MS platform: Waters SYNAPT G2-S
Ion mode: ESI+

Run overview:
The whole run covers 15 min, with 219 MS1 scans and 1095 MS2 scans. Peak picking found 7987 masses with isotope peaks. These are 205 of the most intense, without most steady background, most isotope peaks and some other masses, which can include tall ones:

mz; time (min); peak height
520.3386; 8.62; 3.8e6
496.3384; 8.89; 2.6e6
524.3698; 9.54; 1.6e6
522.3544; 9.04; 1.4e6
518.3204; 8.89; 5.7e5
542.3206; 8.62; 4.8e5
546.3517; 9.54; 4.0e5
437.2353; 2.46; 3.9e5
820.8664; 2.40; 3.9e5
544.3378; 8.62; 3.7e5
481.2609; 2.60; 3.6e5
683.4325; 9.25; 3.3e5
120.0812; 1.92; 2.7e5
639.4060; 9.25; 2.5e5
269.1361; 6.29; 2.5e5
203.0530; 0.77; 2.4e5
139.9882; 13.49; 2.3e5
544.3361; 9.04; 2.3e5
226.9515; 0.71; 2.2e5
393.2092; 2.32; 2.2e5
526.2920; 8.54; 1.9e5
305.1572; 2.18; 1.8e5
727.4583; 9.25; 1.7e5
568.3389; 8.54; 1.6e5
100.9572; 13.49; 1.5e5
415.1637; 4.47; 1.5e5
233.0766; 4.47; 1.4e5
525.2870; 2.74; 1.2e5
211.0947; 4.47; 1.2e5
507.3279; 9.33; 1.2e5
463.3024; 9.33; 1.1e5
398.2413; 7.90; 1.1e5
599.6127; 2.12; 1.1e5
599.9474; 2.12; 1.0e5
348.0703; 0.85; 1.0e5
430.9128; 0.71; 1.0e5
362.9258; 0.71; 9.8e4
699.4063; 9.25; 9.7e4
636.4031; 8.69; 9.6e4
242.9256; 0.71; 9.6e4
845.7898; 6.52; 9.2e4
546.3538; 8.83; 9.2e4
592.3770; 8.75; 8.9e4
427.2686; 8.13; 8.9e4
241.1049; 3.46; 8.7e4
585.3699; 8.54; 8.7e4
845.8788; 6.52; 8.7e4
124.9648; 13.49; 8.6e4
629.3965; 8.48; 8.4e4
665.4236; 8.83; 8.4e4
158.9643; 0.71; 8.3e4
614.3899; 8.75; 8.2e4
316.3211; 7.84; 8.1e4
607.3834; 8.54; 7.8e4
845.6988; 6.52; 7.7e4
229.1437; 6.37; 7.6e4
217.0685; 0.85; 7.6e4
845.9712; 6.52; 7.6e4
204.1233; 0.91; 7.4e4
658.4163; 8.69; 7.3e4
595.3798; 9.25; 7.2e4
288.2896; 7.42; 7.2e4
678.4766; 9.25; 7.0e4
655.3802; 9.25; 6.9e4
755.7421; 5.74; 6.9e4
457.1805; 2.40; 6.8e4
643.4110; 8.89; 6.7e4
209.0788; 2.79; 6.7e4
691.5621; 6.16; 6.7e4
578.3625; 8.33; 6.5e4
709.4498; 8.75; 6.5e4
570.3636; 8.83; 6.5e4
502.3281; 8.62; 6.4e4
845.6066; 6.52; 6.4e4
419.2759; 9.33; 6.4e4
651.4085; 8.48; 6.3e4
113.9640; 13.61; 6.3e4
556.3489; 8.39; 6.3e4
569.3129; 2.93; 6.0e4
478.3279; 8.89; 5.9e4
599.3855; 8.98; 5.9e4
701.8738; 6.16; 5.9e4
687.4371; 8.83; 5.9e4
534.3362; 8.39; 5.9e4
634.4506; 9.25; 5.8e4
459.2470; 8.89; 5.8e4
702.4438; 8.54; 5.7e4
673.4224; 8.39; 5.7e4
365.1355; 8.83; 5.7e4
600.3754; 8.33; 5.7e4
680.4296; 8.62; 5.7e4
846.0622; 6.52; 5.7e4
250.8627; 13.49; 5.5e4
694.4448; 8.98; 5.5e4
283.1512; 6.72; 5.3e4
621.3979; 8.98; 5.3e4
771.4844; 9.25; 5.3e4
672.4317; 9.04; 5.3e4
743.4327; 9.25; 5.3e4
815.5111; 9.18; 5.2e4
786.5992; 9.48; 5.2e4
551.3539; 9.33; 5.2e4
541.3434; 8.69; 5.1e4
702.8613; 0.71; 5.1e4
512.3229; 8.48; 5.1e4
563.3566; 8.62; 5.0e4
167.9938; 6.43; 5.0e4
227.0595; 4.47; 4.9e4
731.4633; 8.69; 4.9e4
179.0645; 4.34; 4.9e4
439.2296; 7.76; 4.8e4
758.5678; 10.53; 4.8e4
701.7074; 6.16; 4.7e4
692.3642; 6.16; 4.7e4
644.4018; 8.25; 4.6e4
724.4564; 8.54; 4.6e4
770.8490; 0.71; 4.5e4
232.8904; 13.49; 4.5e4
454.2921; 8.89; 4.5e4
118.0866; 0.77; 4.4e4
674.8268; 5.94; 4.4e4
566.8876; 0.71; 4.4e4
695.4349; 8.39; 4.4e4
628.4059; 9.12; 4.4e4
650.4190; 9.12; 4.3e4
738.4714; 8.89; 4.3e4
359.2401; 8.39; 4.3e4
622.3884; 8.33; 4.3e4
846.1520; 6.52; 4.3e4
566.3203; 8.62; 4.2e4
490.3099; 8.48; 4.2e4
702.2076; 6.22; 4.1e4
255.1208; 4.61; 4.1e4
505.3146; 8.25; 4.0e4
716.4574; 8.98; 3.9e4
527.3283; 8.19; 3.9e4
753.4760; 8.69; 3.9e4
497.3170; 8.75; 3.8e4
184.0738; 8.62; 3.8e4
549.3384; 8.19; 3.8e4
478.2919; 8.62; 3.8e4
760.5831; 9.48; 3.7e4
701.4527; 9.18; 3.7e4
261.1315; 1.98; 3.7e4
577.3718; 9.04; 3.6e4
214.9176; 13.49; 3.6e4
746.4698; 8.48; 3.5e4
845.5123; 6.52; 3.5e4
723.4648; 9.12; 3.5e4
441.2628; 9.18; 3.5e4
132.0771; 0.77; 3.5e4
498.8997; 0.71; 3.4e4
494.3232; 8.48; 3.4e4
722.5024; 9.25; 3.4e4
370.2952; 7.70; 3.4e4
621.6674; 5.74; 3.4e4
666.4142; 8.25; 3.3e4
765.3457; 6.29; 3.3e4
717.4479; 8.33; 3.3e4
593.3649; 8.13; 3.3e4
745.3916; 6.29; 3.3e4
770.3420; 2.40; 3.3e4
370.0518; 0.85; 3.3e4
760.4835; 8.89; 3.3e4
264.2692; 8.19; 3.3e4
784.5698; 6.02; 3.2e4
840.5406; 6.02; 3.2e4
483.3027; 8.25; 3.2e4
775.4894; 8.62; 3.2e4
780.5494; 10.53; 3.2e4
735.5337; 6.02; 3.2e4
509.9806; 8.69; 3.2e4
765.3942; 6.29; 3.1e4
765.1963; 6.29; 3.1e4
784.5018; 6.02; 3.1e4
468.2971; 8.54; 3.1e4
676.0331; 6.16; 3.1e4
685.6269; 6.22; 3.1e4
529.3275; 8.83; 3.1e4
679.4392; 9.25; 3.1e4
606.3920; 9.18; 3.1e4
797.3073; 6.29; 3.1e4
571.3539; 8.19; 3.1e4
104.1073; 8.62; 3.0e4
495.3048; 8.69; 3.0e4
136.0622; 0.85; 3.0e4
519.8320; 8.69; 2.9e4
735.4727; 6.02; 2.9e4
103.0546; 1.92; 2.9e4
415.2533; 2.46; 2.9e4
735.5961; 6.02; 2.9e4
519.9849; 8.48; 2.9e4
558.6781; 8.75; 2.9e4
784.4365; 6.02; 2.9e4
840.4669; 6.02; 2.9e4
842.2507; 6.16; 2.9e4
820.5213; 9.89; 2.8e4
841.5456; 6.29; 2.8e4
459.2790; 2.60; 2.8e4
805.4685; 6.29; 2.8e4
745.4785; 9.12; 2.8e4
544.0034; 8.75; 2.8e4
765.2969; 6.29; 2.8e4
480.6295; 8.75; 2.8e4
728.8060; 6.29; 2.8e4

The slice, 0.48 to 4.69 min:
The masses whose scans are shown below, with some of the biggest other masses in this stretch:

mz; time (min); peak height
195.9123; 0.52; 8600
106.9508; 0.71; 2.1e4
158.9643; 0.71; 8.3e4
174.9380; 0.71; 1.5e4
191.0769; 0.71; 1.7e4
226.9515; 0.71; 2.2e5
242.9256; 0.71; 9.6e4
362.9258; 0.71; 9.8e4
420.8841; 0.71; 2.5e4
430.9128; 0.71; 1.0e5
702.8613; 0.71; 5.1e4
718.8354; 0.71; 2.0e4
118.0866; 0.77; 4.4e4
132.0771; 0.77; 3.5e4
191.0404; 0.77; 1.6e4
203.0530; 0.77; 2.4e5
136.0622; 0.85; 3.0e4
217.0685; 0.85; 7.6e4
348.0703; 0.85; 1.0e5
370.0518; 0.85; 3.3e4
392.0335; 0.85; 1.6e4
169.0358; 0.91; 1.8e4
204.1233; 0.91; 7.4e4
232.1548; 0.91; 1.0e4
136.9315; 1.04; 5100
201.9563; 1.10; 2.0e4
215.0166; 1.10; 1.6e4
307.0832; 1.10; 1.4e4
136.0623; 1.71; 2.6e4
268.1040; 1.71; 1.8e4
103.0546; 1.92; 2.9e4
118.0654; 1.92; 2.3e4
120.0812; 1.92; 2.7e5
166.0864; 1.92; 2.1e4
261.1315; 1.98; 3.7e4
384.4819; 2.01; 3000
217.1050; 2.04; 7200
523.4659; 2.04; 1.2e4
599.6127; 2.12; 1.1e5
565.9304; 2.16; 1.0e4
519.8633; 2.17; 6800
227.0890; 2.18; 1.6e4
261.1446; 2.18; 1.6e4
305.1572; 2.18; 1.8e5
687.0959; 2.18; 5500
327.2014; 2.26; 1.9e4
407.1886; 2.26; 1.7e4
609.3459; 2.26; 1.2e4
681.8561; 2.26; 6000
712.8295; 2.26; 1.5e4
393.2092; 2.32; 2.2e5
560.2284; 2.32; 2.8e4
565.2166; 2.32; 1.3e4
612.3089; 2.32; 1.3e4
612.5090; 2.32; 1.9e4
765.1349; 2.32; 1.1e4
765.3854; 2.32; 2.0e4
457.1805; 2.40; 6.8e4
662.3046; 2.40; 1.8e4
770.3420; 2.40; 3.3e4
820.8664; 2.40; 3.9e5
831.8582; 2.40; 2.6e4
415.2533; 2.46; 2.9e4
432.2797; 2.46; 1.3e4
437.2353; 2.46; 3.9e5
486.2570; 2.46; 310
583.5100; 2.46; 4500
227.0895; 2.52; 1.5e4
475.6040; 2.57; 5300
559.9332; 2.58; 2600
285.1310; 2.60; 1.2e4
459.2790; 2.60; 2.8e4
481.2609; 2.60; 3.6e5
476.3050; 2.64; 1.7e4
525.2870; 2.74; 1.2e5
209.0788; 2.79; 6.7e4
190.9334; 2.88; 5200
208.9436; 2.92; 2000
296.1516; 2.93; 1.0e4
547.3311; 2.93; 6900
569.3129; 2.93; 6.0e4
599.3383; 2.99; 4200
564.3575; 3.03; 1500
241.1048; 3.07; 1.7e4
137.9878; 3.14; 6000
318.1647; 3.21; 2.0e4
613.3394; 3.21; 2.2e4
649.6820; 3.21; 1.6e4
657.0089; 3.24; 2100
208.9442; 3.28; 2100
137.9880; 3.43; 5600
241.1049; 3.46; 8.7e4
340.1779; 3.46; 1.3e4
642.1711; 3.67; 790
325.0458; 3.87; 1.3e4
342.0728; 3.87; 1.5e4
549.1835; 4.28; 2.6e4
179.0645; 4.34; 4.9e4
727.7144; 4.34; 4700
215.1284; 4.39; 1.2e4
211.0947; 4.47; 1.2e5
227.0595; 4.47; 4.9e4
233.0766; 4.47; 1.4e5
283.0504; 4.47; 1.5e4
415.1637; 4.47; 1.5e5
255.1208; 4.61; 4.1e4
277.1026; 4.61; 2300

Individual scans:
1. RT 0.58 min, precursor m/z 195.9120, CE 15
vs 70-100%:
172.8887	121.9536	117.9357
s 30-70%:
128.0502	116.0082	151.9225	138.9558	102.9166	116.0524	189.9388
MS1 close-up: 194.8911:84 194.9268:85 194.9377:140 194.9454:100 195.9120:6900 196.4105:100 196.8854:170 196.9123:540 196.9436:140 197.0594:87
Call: Neutral losses: CO2 to 151.9225. No formula scored well. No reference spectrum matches.

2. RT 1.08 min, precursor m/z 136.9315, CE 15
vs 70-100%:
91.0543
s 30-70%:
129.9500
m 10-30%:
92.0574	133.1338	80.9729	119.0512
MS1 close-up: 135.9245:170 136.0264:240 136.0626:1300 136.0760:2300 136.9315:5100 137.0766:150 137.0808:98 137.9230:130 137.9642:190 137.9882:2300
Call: No formula scored well. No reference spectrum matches.

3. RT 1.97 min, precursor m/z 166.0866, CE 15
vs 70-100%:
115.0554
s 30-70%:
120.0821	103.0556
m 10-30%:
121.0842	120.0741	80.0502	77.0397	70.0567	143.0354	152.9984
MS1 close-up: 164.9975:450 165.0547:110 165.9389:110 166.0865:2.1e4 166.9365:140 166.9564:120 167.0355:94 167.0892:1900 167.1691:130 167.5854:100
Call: The ion is C9H12NO2+.

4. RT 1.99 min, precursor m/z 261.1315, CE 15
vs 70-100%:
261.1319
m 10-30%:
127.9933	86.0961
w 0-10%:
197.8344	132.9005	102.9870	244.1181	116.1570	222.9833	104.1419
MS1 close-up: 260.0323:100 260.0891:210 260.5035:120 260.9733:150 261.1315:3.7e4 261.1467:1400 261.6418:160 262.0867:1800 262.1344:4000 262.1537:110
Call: No formula scored well. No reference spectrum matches.

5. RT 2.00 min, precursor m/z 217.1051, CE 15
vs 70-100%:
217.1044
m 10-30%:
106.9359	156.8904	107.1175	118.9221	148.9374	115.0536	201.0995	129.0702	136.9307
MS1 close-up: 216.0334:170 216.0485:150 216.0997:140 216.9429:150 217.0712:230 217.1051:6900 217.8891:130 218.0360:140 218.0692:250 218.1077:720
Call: No formula scored well. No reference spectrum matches.

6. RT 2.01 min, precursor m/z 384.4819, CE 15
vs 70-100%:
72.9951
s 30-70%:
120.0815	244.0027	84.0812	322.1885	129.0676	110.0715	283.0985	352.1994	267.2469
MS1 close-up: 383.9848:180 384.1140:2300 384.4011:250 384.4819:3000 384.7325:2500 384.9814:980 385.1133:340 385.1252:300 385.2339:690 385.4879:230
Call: No formula scored well. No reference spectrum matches. The spectrum may be mixed.

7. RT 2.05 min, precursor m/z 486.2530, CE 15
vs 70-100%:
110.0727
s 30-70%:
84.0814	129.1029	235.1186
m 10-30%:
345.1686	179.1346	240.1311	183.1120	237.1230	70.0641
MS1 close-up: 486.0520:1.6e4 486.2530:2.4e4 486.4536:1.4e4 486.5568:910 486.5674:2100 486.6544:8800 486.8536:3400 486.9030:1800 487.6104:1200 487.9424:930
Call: Best ion formula, uncertain: C21H36N5O8+. The call may need more than this one scan. Estimated probability 0.65. The spectrum may be mixed.
Peak assignments: m/z 70.0641 C4H8N+; m/z 84.0814 C5H10N+; m/z 129.1029 C6H13N2O+; m/z 237.1230 C12H17N2O3+; m/z 240.1311 C6H18N5O5+

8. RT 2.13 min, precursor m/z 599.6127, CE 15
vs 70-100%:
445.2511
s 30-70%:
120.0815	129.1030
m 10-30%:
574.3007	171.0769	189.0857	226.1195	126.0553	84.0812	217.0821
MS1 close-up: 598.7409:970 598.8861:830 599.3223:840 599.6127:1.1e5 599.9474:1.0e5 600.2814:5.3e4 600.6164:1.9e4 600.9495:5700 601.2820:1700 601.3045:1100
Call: No formula scored well. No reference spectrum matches. The spectrum may be mixed.

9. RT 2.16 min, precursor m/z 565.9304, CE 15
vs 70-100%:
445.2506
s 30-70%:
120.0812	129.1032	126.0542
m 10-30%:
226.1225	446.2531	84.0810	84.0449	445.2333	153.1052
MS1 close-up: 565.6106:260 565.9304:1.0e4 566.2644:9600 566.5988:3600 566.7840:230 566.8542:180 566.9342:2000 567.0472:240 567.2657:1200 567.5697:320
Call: No formula scored well. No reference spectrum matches. The spectrum may be mixed.

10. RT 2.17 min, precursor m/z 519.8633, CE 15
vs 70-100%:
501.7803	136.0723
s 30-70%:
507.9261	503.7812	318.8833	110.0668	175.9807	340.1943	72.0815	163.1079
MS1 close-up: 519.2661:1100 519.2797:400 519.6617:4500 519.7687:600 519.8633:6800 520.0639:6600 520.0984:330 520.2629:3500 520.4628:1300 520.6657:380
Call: No formula scored well. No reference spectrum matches. The spectrum may be mixed.

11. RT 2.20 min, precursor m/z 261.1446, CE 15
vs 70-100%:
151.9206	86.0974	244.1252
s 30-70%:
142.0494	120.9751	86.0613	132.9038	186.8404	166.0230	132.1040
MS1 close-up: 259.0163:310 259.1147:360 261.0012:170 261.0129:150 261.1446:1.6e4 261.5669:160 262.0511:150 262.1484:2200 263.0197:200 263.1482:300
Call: Neutral losses: C5H7NO3 to 132.1040. No formula scored well. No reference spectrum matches.

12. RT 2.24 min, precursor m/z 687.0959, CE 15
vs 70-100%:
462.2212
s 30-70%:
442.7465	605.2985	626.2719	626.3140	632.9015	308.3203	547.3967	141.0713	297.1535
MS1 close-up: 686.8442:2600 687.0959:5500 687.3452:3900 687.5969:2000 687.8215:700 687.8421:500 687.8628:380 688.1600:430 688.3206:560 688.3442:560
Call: No formula scored well. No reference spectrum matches. The spectrum may be mixed.

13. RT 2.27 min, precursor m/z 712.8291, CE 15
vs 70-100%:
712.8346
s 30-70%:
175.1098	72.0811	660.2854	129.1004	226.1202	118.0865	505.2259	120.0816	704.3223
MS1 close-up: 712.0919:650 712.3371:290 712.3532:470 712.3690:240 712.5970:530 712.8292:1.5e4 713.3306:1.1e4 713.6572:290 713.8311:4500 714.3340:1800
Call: No formula scored well. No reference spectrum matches.

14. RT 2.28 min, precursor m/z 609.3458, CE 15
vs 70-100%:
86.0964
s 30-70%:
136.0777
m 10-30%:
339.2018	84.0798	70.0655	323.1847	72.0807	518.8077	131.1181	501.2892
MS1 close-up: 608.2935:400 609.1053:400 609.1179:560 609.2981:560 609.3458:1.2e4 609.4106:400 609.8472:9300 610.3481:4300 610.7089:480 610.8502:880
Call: No formula scored well. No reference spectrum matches. The spectrum may be mixed.

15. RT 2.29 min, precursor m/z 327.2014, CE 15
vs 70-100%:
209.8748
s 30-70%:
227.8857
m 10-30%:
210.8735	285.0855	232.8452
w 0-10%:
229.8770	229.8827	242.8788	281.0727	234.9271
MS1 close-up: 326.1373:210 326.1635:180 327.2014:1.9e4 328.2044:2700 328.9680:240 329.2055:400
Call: Best ion formula, uncertain: C14H31O8+. A better scan would help confirm this. Much of the strong signal is not assigned to this ion.

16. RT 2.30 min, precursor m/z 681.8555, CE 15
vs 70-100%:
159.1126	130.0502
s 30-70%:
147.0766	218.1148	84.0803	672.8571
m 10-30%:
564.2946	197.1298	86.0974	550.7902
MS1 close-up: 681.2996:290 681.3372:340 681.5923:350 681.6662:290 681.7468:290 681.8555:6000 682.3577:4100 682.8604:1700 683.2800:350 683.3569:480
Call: No formula scored well. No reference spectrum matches. The spectrum may be mixed.

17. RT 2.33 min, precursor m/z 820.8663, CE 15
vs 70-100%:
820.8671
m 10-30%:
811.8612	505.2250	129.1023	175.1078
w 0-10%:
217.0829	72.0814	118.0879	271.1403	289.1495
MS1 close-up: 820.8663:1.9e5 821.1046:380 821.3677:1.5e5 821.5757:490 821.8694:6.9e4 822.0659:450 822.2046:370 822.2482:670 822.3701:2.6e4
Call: No formula scored well. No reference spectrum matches.

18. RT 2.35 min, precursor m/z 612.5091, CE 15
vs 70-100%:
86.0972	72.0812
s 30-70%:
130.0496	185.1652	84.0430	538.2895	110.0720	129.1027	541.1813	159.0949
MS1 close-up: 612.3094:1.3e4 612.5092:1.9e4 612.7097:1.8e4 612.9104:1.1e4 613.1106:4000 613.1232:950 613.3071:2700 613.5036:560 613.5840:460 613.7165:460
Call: No formula scored well. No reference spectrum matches. The spectrum may be mixed.

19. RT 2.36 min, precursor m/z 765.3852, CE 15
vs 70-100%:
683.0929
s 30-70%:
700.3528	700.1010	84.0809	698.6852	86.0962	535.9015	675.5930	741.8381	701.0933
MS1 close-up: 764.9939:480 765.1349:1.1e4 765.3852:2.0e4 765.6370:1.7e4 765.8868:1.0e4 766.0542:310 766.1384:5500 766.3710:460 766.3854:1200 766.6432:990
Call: No formula scored well. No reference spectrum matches. The spectrum may be mixed.

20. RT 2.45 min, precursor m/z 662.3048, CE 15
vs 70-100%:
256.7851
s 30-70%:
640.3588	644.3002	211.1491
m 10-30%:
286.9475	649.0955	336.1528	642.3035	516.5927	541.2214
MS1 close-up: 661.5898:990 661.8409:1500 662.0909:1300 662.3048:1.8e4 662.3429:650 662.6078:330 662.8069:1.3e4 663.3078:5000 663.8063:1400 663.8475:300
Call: Neutral losses: H2O to 644.3002. No formula scored well. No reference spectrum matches. The spectrum may be mixed.

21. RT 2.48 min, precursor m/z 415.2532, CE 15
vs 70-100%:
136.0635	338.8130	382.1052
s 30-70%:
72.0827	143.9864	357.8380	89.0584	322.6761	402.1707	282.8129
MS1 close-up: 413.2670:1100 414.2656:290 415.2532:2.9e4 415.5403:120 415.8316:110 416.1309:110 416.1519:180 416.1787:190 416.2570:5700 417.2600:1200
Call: Best ion formula, uncertain: C18H39O10+. Much of the strong signal is not assigned to this ion.

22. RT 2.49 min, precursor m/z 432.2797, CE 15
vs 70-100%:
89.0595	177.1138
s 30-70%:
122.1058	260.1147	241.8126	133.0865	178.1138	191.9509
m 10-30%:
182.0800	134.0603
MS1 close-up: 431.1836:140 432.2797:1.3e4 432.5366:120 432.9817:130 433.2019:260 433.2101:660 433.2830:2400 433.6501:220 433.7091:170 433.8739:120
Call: The ion is C18H42NO10+. Another ion of the same compound would help confirm this. Much of the strong signal is not assigned to this ion.

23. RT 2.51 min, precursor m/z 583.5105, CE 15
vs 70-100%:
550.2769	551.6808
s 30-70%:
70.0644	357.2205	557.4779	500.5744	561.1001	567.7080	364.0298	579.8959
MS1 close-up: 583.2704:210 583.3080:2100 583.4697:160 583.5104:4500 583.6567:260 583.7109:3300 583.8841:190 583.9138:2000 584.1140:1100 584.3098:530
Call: No formula scored well. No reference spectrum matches. The spectrum may be mixed.

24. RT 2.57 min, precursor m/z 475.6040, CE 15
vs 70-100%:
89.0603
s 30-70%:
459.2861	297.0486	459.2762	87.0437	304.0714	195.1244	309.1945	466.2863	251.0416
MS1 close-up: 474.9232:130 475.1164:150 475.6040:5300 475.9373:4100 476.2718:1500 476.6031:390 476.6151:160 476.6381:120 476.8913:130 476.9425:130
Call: No formula scored well. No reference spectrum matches. The spectrum may be mixed.

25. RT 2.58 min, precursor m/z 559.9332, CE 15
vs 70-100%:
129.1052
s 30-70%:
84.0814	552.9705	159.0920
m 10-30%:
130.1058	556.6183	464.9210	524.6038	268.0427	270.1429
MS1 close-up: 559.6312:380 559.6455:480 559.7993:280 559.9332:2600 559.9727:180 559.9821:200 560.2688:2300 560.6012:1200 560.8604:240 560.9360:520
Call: No formula scored well. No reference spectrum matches. The spectrum may be mixed.

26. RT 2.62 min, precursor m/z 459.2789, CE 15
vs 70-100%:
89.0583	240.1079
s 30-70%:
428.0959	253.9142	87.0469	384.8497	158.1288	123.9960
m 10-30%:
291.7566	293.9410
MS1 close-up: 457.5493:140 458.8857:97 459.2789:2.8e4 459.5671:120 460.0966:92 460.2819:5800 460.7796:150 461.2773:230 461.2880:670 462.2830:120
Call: Best ion formula, uncertain: C20H43O11+. Another ion of the same compound would help confirm this. Much of the strong signal is not assigned to this ion.

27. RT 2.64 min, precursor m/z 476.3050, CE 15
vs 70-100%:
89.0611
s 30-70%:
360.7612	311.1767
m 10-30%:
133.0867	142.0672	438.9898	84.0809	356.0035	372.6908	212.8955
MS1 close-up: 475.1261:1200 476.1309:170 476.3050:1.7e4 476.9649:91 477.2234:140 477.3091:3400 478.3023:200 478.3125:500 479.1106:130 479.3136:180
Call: Best ion formula, uncertain: C20H46NO11+. Much of the strong signal is not assigned to this ion.

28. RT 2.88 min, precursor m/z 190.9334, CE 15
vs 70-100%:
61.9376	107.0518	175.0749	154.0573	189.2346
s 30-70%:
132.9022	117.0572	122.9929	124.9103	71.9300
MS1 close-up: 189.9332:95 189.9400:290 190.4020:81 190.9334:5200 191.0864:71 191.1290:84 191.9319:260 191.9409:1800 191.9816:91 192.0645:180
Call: Reads as inorganic or metal-containing ion. A better scan would help confirm this. Estimated probability 0.78.

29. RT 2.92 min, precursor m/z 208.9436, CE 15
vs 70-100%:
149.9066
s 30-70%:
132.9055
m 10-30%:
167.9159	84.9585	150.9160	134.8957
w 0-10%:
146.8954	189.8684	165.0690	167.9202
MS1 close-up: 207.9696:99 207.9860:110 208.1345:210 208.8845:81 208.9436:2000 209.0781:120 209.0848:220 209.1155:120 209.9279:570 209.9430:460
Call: Reads as inorganic or metal-containing ion. Estimated probability 0.80.

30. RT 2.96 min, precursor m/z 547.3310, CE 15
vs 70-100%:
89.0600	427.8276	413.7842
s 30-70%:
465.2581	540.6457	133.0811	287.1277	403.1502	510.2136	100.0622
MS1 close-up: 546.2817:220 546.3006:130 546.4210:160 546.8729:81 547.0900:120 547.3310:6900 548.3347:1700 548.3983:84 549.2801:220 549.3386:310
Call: Likely dodecaethylene glycol, OCCOCCOCCOCCOCCOCCOCCOCCOCCOCCOCCOCCO (C24H50O13, [M+H]+). Much of the strong signal is not assigned to this ion.

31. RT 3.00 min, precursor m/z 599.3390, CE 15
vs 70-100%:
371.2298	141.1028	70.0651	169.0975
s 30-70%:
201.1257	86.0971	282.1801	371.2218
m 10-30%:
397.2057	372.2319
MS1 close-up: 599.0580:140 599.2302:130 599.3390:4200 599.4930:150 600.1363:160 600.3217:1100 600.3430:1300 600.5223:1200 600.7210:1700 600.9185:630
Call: Likely formula C27H46N6O9 ([M+H]+, ion C27H47N6O9+). A better scan would help confirm this. Estimated probability 0.92.
Peak assignments: m/z 70.0651 C4H8N+; m/z 86.0971 C5H12N+; m/z 141.1028 C7H13N2O+; m/z 169.0975 C8H13N2O2+; m/z 201.1257 C12H15N3+•; m/z 371.2218 C23H31O4+; m/z 397.2057 C13H29N6O8+

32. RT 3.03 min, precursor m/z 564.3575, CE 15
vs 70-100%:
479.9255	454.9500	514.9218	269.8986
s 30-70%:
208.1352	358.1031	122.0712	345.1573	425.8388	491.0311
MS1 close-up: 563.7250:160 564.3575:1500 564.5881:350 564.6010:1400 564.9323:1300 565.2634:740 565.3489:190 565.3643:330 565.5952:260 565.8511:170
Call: Best ion formula, uncertain: C24H54NO13+. A better scan would help confirm this. Much of the strong signal is not assigned to this ion. The spectrum may be mixed.

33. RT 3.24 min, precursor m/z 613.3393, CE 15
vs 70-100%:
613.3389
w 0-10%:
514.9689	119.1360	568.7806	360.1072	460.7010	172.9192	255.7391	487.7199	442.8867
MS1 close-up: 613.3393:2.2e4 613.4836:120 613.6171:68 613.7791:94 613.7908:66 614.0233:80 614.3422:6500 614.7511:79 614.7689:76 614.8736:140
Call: Best ion formula, uncertain: C26H54NaO14+. Another ion of the same compound would help confirm this.

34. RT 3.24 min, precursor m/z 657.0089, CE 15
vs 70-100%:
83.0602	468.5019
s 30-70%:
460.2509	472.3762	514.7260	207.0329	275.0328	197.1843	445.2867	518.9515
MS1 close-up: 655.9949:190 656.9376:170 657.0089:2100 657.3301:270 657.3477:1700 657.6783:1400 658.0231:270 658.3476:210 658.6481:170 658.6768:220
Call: No formula scored well. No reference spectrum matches. The spectrum may be mixed.

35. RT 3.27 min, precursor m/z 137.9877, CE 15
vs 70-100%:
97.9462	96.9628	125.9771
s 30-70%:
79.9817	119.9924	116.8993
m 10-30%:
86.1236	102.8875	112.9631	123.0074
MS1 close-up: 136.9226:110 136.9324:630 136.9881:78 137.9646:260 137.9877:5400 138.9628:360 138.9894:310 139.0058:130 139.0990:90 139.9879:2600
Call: Reads as inorganic or metal-containing ion. A better scan would help confirm this. Estimated probability 0.78.

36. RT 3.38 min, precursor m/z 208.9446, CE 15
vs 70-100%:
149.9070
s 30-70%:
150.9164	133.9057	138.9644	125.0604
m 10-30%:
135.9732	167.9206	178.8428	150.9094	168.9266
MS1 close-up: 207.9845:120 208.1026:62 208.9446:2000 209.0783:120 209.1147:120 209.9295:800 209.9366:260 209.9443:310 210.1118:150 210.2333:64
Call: Reads as inorganic or metal-containing ion. A better scan would help confirm this. Estimated probability 0.78.

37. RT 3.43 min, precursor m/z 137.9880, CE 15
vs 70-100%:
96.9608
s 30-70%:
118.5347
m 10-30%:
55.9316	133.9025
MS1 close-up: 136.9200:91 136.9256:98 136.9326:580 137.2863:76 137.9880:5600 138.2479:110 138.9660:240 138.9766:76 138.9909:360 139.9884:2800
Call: Reads as inorganic or metal-containing ion. A better scan would help confirm this. Estimated probability 0.78.

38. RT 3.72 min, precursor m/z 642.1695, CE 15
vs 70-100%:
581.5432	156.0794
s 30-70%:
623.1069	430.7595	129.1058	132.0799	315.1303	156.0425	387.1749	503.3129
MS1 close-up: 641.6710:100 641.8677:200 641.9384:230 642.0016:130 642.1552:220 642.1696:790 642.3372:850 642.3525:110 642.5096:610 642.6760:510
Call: No formula scored well. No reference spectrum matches. The spectrum may be mixed.

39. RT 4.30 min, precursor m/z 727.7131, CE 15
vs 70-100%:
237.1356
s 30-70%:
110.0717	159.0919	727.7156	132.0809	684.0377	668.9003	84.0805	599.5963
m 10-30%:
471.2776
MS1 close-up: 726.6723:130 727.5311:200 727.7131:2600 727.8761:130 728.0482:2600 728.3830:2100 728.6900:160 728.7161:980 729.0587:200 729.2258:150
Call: No formula scored well. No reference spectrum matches. The spectrum may be mixed.

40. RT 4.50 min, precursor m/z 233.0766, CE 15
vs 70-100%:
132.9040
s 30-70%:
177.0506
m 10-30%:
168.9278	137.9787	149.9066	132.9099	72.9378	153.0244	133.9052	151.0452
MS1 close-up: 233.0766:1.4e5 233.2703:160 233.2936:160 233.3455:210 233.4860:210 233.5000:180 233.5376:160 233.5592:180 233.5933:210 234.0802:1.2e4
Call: Reads as inorganic or metal-containing ion. A better scan would help confirm this. Estimated probability 0.77.

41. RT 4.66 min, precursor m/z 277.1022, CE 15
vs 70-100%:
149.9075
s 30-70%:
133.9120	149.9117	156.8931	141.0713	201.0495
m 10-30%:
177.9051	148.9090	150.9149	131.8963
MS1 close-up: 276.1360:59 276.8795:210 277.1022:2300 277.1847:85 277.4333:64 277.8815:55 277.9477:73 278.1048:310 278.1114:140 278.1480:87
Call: No formula scored well. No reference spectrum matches.

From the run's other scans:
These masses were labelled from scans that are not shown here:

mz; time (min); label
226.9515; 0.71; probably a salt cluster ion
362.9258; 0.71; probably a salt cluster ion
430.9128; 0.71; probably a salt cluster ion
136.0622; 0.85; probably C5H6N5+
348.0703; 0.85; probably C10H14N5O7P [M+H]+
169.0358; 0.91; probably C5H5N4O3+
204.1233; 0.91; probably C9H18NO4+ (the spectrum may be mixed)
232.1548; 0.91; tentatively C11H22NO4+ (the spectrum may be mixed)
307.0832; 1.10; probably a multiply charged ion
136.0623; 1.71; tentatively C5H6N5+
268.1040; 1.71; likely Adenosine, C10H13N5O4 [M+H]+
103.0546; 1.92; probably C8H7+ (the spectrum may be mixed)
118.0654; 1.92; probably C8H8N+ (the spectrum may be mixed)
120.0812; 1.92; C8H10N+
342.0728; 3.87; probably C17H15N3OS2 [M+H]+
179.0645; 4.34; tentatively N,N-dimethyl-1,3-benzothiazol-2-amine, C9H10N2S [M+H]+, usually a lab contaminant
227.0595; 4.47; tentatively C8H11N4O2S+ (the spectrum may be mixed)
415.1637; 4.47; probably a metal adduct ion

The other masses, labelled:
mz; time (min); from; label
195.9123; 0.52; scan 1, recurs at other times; unlabelled (perhaps background, or a peak's tail)
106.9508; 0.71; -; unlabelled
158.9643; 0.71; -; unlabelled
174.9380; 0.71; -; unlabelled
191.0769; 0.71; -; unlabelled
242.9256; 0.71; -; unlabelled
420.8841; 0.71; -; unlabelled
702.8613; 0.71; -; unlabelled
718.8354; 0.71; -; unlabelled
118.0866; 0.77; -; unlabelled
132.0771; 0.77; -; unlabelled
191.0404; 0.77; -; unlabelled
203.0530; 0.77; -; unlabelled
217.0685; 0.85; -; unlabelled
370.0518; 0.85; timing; probably [M+Na]+ of the molecule that gives 348.0703 (C10H14N5O7P)
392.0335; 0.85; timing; probably [M+2Na-H]+ of the molecule that gives 348.0703 (C10H14N5O7P)
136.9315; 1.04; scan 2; unlabelled
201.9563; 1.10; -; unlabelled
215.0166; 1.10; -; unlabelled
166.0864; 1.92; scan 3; probably C9H12NO2+
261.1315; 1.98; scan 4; unlabelled
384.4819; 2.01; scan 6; unlabelled
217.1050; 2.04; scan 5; unlabelled
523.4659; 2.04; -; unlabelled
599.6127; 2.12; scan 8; unlabelled
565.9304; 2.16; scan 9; unlabelled
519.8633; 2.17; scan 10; unlabelled
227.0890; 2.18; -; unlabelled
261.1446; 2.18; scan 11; unlabelled
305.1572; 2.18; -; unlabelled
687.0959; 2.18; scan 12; unlabelled
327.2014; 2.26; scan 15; tentatively C14H31O8+ (the spectrum may be mixed)
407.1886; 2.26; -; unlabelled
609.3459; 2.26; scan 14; unlabelled
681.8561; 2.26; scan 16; unlabelled
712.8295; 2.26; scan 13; unlabelled
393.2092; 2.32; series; probably a PEG-type polymer or detergent, in a series with steps of C2H4O
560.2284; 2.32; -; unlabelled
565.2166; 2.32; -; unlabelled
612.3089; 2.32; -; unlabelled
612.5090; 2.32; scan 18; unlabelled
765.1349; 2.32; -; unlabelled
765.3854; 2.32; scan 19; unlabelled
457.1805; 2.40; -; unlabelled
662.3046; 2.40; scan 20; unlabelled
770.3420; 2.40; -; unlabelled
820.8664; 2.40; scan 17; unlabelled
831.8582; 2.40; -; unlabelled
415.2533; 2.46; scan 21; tentatively C18H39O10+ (the spectrum may be mixed)
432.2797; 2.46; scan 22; probably C18H42NO10+ (the spectrum may be mixed)
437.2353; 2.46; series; probably a PEG-type polymer or detergent, in a series with steps of C2H4O
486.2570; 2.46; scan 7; tentatively C21H36N5O8+ (the spectrum may be mixed)
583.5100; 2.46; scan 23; unlabelled
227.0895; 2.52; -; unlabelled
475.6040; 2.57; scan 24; unlabelled
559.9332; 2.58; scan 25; unlabelled
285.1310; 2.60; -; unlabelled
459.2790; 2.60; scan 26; tentatively C20H43O11+ (the spectrum may be mixed)
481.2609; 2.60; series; probably a PEG-type polymer or detergent, in a series with steps of C2H4O
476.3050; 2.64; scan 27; tentatively C20H46NO11+ (the spectrum may be mixed)
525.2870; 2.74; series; probably a PEG-type polymer or detergent, in a series with steps of C2H4O
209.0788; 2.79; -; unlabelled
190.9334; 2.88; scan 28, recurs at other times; probably an inorganic or metal-containing ion (perhaps background, or a peak's tail)
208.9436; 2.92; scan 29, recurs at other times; probably an inorganic or metal-containing ion (perhaps background, or a peak's tail)
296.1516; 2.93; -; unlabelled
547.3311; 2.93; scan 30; likely dodecaethylene glycol, C24H50O13 [M+H]+ (the spectrum may be mixed), usually a lab contaminant
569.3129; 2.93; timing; probably [M+Na]+ of the molecule that gives 547.3311 (likely dodecaethylene glycol), usually a lab contaminant
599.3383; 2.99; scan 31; probably C27H46N6O9 [M+H]+
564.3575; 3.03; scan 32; tentatively C24H54NO13+ (the spectrum may be mixed)
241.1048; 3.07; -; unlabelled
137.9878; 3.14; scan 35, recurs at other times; probably an inorganic or metal-containing ion (perhaps background, or a peak's tail)
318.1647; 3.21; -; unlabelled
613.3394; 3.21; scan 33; tentatively C26H54NaO14+, in a PEG-type series, so probably a contaminant
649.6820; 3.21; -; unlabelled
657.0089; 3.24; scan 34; unlabelled
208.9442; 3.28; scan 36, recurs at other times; probably an inorganic or metal-containing ion (perhaps background, or a peak's tail)
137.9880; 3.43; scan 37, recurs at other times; probably an inorganic or metal-containing ion (perhaps background, or a peak's tail)
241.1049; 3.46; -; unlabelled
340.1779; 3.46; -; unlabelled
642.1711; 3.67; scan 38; unlabelled
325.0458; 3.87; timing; probably [M+H-NH3]+ of the molecule that gives 342.0728 (C17H15N3OS2)
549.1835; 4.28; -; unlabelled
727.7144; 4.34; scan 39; unlabelled
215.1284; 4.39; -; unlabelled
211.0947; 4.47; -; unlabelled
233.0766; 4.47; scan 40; probably an inorganic or metal-containing ion
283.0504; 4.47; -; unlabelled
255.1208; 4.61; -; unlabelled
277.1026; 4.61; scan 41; unlabelled

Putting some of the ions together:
- At 0.85 min, 3 masses probably come from one molecule, C10H14N5O7P: 348.0703 [M+H]+, 370.0518 [M+Na]+ and 392.0335 [M+2Na-H]+.
- At 2.93 min, 2 masses probably come from one molecule, likely dodecaethylene glycol (C24H50O13), usually a lab contaminant: 547.3311 [M+H]+ and 569.3129 [M+Na]+.
- At 3.87 min, 2 masses probably come from one molecule, C17H15N3OS2: 342.0728 [M+H]+ and 325.0458 [M+H-NH3]+.